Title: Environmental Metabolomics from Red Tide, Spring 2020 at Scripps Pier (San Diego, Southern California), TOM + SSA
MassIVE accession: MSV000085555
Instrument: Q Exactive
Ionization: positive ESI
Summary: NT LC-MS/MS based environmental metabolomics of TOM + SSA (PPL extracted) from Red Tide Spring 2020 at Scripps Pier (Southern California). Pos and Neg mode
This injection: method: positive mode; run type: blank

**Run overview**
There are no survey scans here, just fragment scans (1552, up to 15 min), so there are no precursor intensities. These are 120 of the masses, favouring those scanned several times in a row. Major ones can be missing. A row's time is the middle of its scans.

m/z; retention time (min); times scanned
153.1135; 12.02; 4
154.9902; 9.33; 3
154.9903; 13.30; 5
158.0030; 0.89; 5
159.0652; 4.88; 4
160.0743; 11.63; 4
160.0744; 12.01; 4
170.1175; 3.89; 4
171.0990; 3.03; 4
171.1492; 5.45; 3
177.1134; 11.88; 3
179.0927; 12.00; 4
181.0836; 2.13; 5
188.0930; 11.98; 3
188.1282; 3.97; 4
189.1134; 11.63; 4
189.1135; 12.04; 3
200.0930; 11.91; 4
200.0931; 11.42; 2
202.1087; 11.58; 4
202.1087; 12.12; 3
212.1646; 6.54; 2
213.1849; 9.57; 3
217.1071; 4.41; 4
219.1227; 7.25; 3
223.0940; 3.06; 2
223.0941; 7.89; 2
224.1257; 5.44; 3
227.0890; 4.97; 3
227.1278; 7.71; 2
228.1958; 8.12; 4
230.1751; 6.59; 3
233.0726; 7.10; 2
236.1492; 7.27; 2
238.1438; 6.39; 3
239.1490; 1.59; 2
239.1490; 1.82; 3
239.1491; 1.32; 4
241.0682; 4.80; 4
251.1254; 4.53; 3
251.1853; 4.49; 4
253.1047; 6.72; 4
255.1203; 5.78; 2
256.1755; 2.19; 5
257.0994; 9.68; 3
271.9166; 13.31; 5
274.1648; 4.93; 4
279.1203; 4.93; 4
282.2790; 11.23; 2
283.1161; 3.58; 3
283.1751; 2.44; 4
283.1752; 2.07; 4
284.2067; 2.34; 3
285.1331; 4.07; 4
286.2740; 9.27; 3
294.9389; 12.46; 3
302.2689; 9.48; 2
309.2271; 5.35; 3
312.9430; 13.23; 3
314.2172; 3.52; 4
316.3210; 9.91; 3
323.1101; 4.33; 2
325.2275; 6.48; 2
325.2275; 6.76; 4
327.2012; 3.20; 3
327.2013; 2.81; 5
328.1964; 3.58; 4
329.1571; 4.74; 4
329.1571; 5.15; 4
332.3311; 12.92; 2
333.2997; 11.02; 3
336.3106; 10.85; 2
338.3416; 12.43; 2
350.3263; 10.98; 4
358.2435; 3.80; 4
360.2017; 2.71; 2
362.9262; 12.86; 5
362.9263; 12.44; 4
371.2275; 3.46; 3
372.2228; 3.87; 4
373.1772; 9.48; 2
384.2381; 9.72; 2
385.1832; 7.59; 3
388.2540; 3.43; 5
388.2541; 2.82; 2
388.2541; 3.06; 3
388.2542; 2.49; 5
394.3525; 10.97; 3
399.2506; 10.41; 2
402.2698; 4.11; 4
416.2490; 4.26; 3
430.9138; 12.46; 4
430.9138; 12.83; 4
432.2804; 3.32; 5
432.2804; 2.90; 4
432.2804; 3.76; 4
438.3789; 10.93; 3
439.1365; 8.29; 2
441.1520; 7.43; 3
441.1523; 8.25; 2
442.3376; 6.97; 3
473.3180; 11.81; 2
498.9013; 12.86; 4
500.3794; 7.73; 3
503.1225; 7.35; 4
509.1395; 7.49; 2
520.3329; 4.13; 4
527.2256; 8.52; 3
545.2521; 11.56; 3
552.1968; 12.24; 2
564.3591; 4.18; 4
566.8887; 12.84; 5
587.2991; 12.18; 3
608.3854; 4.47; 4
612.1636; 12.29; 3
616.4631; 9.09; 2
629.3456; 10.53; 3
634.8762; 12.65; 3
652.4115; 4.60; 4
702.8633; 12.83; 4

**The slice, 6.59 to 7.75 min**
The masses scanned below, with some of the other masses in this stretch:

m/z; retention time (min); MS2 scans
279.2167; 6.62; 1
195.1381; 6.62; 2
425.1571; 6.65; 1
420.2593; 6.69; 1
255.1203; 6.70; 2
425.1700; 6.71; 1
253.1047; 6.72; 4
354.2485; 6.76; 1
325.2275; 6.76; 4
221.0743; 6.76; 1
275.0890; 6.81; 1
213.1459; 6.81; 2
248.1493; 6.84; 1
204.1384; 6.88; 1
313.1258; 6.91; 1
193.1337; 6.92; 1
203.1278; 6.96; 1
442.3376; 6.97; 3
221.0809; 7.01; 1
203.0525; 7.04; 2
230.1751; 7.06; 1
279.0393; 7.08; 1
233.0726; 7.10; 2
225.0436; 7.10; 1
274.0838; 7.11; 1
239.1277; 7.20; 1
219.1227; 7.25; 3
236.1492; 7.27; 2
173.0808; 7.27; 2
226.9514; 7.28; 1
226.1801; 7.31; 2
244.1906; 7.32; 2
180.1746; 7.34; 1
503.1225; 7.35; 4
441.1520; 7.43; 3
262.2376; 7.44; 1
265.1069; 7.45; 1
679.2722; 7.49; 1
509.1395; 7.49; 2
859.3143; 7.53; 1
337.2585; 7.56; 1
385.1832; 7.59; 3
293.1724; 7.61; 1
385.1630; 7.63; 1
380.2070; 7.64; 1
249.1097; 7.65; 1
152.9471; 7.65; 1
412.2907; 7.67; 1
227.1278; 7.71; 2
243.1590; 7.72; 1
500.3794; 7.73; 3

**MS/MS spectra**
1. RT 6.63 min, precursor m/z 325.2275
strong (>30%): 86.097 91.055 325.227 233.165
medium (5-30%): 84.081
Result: C21H29N2O, seen as [M]+. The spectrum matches Denatonium, CC[N+](CC)(CC(=O)Nc1c(C)cccc1C)Cc1ccccc1 (MSI level 2). Stereochemistry is not determined. Belongs to Organic acids and derivatives / Carboxylic acids and derivatives.
Peak assignments:
  84.081 = C5H10N+
  86.097 = C5H12N+
  91.055 = C7H7+ benzyl/tropylium
  233.165 = C14H21N2O+
  325.227 = C21H29N2O+ (precursor)

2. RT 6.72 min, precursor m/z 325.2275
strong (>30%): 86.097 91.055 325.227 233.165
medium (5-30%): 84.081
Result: [M]+ of Denatonium (C21H29N2O); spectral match. CC[N+](CC)(CC(=O)Nc1c(C)cccc1C)Cc1ccccc1 A positional isomer or stereoisomer could give the same spectrum.
Peak assignments:
  84.081 = C5H10N+
  86.097 = C5H12N+
  91.055 = C7H7+ benzyl/tropylium
  233.165 = C14H21N2O+
  325.227 = C21H29N2O+ (precursor)

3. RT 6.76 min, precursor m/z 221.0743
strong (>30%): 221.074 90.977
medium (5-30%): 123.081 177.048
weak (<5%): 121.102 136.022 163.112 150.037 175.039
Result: Tentative composition C11H13N2OS+. This spectrum alone may not be enough to confirm it.

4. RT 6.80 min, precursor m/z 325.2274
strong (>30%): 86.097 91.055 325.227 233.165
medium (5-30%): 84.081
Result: C21H29N2O, seen as [M]+. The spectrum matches Denatonium, CC[N+](CC)(CC(=O)Nc1c(C)cccc1C)Cc1ccccc1 (MSI level 2).
Peak assignments:
  84.081 = C5H10N+
  86.097 = C5H12N+
  91.055 = C7H7+ benzyl/tropylium
  233.165 = C14H21N2O+
  325.227 = C21H29N2O+ (precursor)

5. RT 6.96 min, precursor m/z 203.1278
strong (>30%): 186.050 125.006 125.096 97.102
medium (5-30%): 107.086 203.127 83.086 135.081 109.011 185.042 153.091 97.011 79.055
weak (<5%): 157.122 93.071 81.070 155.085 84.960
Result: The ion is C10H19O4+. A better scan would help confirm this.

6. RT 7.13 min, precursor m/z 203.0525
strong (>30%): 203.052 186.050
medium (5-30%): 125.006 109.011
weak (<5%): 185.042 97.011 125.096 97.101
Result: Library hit: Diphenylsulfoxide; C12H10OS; [M+H]+; O=S(c1ccccc1)c1ccccc1. Compound class: Benzene and substituted derivatives.
Peak assignments:
  97.011 = C5H5S+
  109.011 = C6H5S+
  125.006 = C6H5OS+
  185.042 = C12H9S+
  186.050 = C12H10S+•
  203.052 = C12H11OS+ (precursor)

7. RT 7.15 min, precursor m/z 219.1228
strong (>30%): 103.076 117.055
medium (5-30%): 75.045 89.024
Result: C10H19O5+; most likely C10H18O5 as [M+H]+. No structure assigned. Estimated probability 0.96.
Ranked candidates for C10H18O5 [M+H]+:
  diethyl 2-ethoxy-2-methylpropanedioate, CCOC(=O)C(C)(OCC)C(=O)OCC: 0.08
  ethyl 4,4-diethoxy-2-oxobutanoate, CCOC(=O)C(=O)CC(OCC)OCC: 0.07
  ethyl 4,4-diethoxy-3-oxobutanoate, CCOC(=O)CC(=O)C(OCC)OCC: 0.04
  other: 0.81
Peak assignments:
  75.045 = C3H7O2+
  89.024 = C3H5O3+
  103.076 = C5H11O2+
  117.055 = C5H9O3+

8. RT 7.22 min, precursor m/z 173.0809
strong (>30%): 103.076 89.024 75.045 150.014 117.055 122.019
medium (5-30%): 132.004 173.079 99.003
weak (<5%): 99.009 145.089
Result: The ion is C8H13O4+. Estimated probability 0.95.
Peak assignments:
  75.045 = C3H7O2+
  89.024 = C3H5O3+
  103.076 = C5H11O2+
  117.055 = C5H9O3+

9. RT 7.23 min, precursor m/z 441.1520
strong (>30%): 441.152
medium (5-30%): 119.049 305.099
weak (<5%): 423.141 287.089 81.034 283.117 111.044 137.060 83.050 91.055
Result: C22H26NaO8+; most likely C22H26O8 as [M+Na]+. No structure assigned. Estimated probability 0.95. Likely class: Benzene and substituted derivatives.
Peak assignments:
  81.034 = C5H5O+
  83.050 = C5H7O+
  111.044 = C6H7O2+
  119.049 = C8H7O+
  137.060 = C8H9O2+
  287.089 = C14H16NaO5+
  441.152 = C22H26NaO8+ (precursor)

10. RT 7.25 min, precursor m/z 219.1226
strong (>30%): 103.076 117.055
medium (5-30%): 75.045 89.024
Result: C10H19O5+; most likely C10H18O5 as [M+H]+. No structure assigned. Estimated probability 0.96.
Ranked candidates for C10H18O5 [M+H]+:
  diethyl 2-ethoxy-2-methylpropanedioate, CCOC(=O)C(C)(OCC)C(=O)OCC: 0.08
  ethyl 4,4-diethoxy-2-oxobutanoate, CCOC(=O)C(=O)CC(OCC)OCC: 0.07
  ethyl 4,4-diethoxy-3-oxobutanoate, CCOC(=O)CC(=O)C(OCC)OCC: 0.04
  other: 0.81
Peak assignments:
  75.045 = C3H7O2+
  89.024 = C3H5O3+
  103.076 = C5H11O2+
  117.055 = C5H9O3+

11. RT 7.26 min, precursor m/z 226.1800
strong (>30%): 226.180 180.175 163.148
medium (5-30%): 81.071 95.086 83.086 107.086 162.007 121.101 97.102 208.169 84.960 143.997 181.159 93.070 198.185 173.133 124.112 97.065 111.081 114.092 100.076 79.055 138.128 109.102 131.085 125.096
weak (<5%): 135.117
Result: The ion is C13H24NO2+. Estimated probability 1.00.
Ranked candidates:
  13-amino-13-oxotridecanoic acid, NC(=O)CCCCCCCCCCCC(=O)O as [M+H-H2O]+ (in silico): 0.09
  azacyclotetradecane-2,14-dione, O=C1CCCCCCCCCCCC(=O)N1 as [M+H]+: 0.03
  12-(methylamino)-12-oxododecanoic acid, CNC(=O)CCCCCCCCCCC(=O)O as [M+H-H2O]+: 0.03
  other: 0.85
Peak assignments:
  79.055 = C6H7+
  81.071 = C6H9+
  83.086 = C6H11+
  93.070 = C7H9+
  95.086 = C7H11+
  97.065 = C6H9O+
  97.102 = C7H13+
  100.076 = C5H10NO+
  107.086 = C8H11+
  109.102 = C8H13+
  111.081 = C7H11O+
  114.092 = C6H12NO+
  121.101 = C9H13+
  124.112 = C8H14N+
  125.096 = C8H13O+
  131.085 = C10H11+
  135.117 = C10H15+
  138.128 = C9H16N+
  163.148 = C12H19+
  173.133 = C13H17+
  180.175 = C12H22N+
  181.159 = C12H21O+
  198.185 = C12H24NO+
  208.169 = C13H22NO+
  226.180 = C13H24NO2+ (precursor)

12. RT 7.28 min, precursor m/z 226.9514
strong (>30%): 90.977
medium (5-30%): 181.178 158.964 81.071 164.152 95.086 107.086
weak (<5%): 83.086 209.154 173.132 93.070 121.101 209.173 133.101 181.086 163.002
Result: Reads as salt cluster ion. Estimated probability 0.97.

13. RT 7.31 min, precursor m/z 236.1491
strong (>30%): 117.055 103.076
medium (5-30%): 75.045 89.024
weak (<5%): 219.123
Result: Elutes with scan 7, and together they fit one molecule, C10H18O5, as [M+H]+ there and [M+NH4]+ here. The ion is then C10H22NO5+.
Peak assignments:
  75.045 = C3H7O2+
  89.024 = C3H5O3+
  103.076 = C5H11O2+
  117.055 = C5H9O3+

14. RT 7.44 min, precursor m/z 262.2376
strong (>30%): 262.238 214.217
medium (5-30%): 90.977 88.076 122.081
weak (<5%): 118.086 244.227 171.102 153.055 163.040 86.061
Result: Tentative composition C14H32NO3+. Estimated probability 0.69.
Peak assignments:
  88.076 = C4H10NO+
  118.086 = C5H12NO2+
  122.081 = C4H12NO3+
  214.217 = C13H28NO+
  244.227 = C14H30NO2+
  262.238 = C14H32NO3+ (precursor)

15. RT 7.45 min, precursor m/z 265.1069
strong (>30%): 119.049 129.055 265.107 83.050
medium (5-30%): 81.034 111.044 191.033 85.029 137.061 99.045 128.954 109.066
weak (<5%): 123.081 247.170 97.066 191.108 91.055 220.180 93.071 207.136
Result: The ion is C14H17O5+. Estimated probability 1.00.
Ranked candidates:
  Cc1ccc(C(=O)OC2COC3C(O)COC23)cc1 as [M+H]+: 0.13
  Cc1ccc(C(=O)OCC(O)C(O)C(O)C(O)CO)cc1 as [M+H-2H2O]+: 0.04
  other: 0.83
Peak assignments:
  81.034 = C5H5O+
  83.050 = C5H7O+
  85.029 = C4H5O2+
  91.055 = C7H7+
  97.066 = C6H9O+
  99.045 = C5H7O2+
  109.066 = C7H9O+
  111.044 = C6H7O2+
  119.049 = C8H7O+
  123.081 = C8H11O+
  129.055 = C6H9O3+
  137.061 = C8H9O2+
  191.108 = C12H15O2+
  265.107 = C14H17O5+ (precursor)

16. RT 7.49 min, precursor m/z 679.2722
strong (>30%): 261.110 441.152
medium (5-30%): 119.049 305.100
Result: Ranked ion formulas (unconfirmed): C35H44NaO12+ 0.48.

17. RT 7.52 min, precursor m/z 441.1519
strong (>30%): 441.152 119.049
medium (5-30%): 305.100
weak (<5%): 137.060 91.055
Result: C22H26NaO8+; most likely C22H26O8 as [M+Na]+. No structure assigned. Estimated probability 0.97.
Peak assignments:
  119.049 = C8H7O+
  305.100 = C14H18NaO6+
  441.152 = C22H26NaO8+ (precursor)

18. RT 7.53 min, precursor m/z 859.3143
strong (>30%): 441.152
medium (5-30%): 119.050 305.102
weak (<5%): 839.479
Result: Tentative composition C44H52NaO16+. This ion alone may not settle the call. Estimated probability 0.62.
Peak assignments:
  119.050 = C8H7O+
  441.152 = C22H26NaO8+

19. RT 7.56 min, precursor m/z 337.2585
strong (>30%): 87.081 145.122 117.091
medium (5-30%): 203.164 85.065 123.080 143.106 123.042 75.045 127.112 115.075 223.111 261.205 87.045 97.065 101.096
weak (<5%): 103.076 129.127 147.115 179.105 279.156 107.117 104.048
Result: C17H37O6+; most likely C17H36O6 as [M+H]+. No structure assigned. Estimated probability 0.95.
Ranked candidates for C17H36O6 [M+H]+:
  CCOCC(C)OCC(C)OCC(C)OCC(C)OCC(C)O: 0.34
  CCOC(C)COC(C)COC(C)COC(C)COC(C)CO: 0.08
  other: 0.58
Peak assignments:
  75.045 = C3H7O2+
  85.065 = C5H9O+
  87.045 = C4H7O2+
  87.081 = C5H11O+
  97.065 = C6H9O+
  101.096 = C6H13O+
  103.076 = C5H11O2+
  115.075 = C6H11O2+
  117.091 = C6H13O2+
  123.080 = C8H11O+
  127.112 = C8H15O+
  129.127 = C8H17O+
  145.122 = C8H17O2+
  203.164 = C11H23O3+

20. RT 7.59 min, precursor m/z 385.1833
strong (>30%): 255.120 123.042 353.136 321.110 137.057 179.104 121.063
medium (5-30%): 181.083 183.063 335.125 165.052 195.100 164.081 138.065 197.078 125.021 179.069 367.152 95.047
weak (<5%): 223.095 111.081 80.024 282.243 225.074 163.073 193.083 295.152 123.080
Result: C17H30NaO8+; most likely C17H30O8 as [M+Na]+. No structure assigned. This ion alone may not settle the call. Estimated probability 0.82.
Peak assignments:
  95.047 = C4H8NaO+
  111.081 = C7H11O+
  121.063 = C6H10NaO+
  123.042 = C5H8NaO2+
  125.021 = C4H6NaO3+
  137.057 = C6H10NaO2+
  165.052 = C7H10NaO3+
  179.104 = C9H16NaO2+
  181.083 = C8H14NaO3+
  183.063 = C7H12NaO4+
  195.100 = C9H16NaO3+
  197.078 = C8H14NaO4+
  223.095 = C10H16NaO4+
  255.120 = C11H20NaO5+

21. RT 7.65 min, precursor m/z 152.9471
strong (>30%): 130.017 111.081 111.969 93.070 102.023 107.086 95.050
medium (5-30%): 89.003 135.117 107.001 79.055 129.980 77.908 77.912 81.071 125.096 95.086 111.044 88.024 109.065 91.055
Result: Unassigned.

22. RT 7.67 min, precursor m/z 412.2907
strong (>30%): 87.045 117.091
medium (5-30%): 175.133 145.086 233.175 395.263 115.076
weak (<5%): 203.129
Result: C19H42NO8+; most likely C19H38O8 as [M+NH4]+. No structure assigned. Estimated probability 0.97.
Ranked candidates for C19H38O8 [M+NH4]+:
  CC(O)COC(C)COC(C)COC(C)COC(C)COC(C)COC=O (in silico): 0.14
  CC(COC(C)COC(C)COC(C)COC(C)COC(C)CO)OC=O (in silico): 0.06
  other: 0.80
Peak assignments:
  87.045 = C4H7O2+
  115.076 = C6H11O2+
  117.091 = C6H13O2+
  145.086 = C7H13O3+
  175.133 = C9H19O3+
  203.129 = C10H19O4+
  233.175 = C12H25O4+

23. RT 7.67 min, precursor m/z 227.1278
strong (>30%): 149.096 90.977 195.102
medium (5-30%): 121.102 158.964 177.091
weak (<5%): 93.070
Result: C12H19O4+; most likely C12H18O4 as [M+H]+. No structure assigned. Estimated probability 0.98.
Peak assignments:
  93.070 = C7H9+
  121.102 = C9H13+
  149.096 = C10H13O+
  177.091 = C11H13O2+
  195.102 = C11H15O3+

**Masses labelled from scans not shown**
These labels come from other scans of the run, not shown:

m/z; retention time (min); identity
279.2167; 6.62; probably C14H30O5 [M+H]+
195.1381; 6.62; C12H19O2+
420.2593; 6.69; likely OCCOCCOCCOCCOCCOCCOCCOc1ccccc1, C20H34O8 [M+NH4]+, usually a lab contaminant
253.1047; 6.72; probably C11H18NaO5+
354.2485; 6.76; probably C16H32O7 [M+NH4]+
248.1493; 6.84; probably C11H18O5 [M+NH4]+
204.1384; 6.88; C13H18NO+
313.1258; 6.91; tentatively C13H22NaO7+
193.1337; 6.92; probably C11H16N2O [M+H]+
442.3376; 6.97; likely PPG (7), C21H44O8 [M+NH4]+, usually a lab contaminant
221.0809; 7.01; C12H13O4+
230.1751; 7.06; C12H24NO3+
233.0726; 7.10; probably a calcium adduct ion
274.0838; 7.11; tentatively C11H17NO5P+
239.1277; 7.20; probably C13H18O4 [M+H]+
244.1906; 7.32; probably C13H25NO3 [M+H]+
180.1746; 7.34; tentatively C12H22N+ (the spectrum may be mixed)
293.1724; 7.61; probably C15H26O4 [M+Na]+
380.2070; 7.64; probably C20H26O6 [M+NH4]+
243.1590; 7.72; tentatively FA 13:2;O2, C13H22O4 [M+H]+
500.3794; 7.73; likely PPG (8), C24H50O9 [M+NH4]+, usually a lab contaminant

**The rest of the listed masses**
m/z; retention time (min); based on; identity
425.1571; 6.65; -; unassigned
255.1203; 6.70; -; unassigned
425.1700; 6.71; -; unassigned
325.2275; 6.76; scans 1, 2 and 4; putatively Denatonium, C21H29N2O [M]+, usually a lab contaminant
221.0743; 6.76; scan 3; tentatively C11H13N2OS+
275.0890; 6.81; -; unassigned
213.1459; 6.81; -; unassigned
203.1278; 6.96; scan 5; probably C10H19O4+
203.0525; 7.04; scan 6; putatively Diphenylsulfoxide, C12H10OS [M+H]+, usually a lab contaminant
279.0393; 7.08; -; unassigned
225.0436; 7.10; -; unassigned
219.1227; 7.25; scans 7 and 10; probably C10H18O5 [M+H]+
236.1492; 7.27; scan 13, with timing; probably [M+NH4]+ of the molecule that gives 219.1227 (C10H18O5)
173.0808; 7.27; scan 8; C8H13O4+
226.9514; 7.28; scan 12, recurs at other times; probably a salt cluster ion (perhaps background, or a peak's tail)
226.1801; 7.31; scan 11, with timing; probably [M+H-H2O]+ of the molecule that gives 244.1906 (C13H25NO3)
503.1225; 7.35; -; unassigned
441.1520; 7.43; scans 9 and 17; probably C22H26O8 [M+Na]+
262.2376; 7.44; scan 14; tentatively C14H32NO3+
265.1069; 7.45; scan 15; C14H17O5+
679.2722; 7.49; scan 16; unassigned
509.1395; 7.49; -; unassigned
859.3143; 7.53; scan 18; tentatively C44H52NaO16+
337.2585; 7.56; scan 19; probably C17H36O6 [M+H]+
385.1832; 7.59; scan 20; probably C17H30O8 [M+Na]+
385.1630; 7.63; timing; probably [M+Na]+ of the molecule that gives 380.2070 (C20H26O6)
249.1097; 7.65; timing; probably [M+Na]+ of the molecule that gives 227.1278 (C12H18O4)
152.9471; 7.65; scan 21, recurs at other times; unassigned (perhaps background, or a peak's tail)
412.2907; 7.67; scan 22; probably C19H38O8 [M+NH4]+
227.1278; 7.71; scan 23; probably C12H18O4 [M+H]+

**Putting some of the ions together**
- At 7.25 min, 2 masses probably come from one molecule, C10H18O5: 219.1227 [M+H]+ and 236.1492 [M+NH4]+.
- At 7.32 min, 2 masses probably come from one molecule, C13H25NO3: 244.1906 [M+H]+ and 226.1801 [M+H-H2O]+.
- At 7.64 min, 2 masses probably come from one molecule, C20H26O6: 380.2070 [M+NH4]+ and 385.1630 [M+Na]+.
- At 7.71 min, 2 masses probably come from one molecule, C12H18O4: 227.1278 [M+H]+ and 249.1097 [M+Na]+.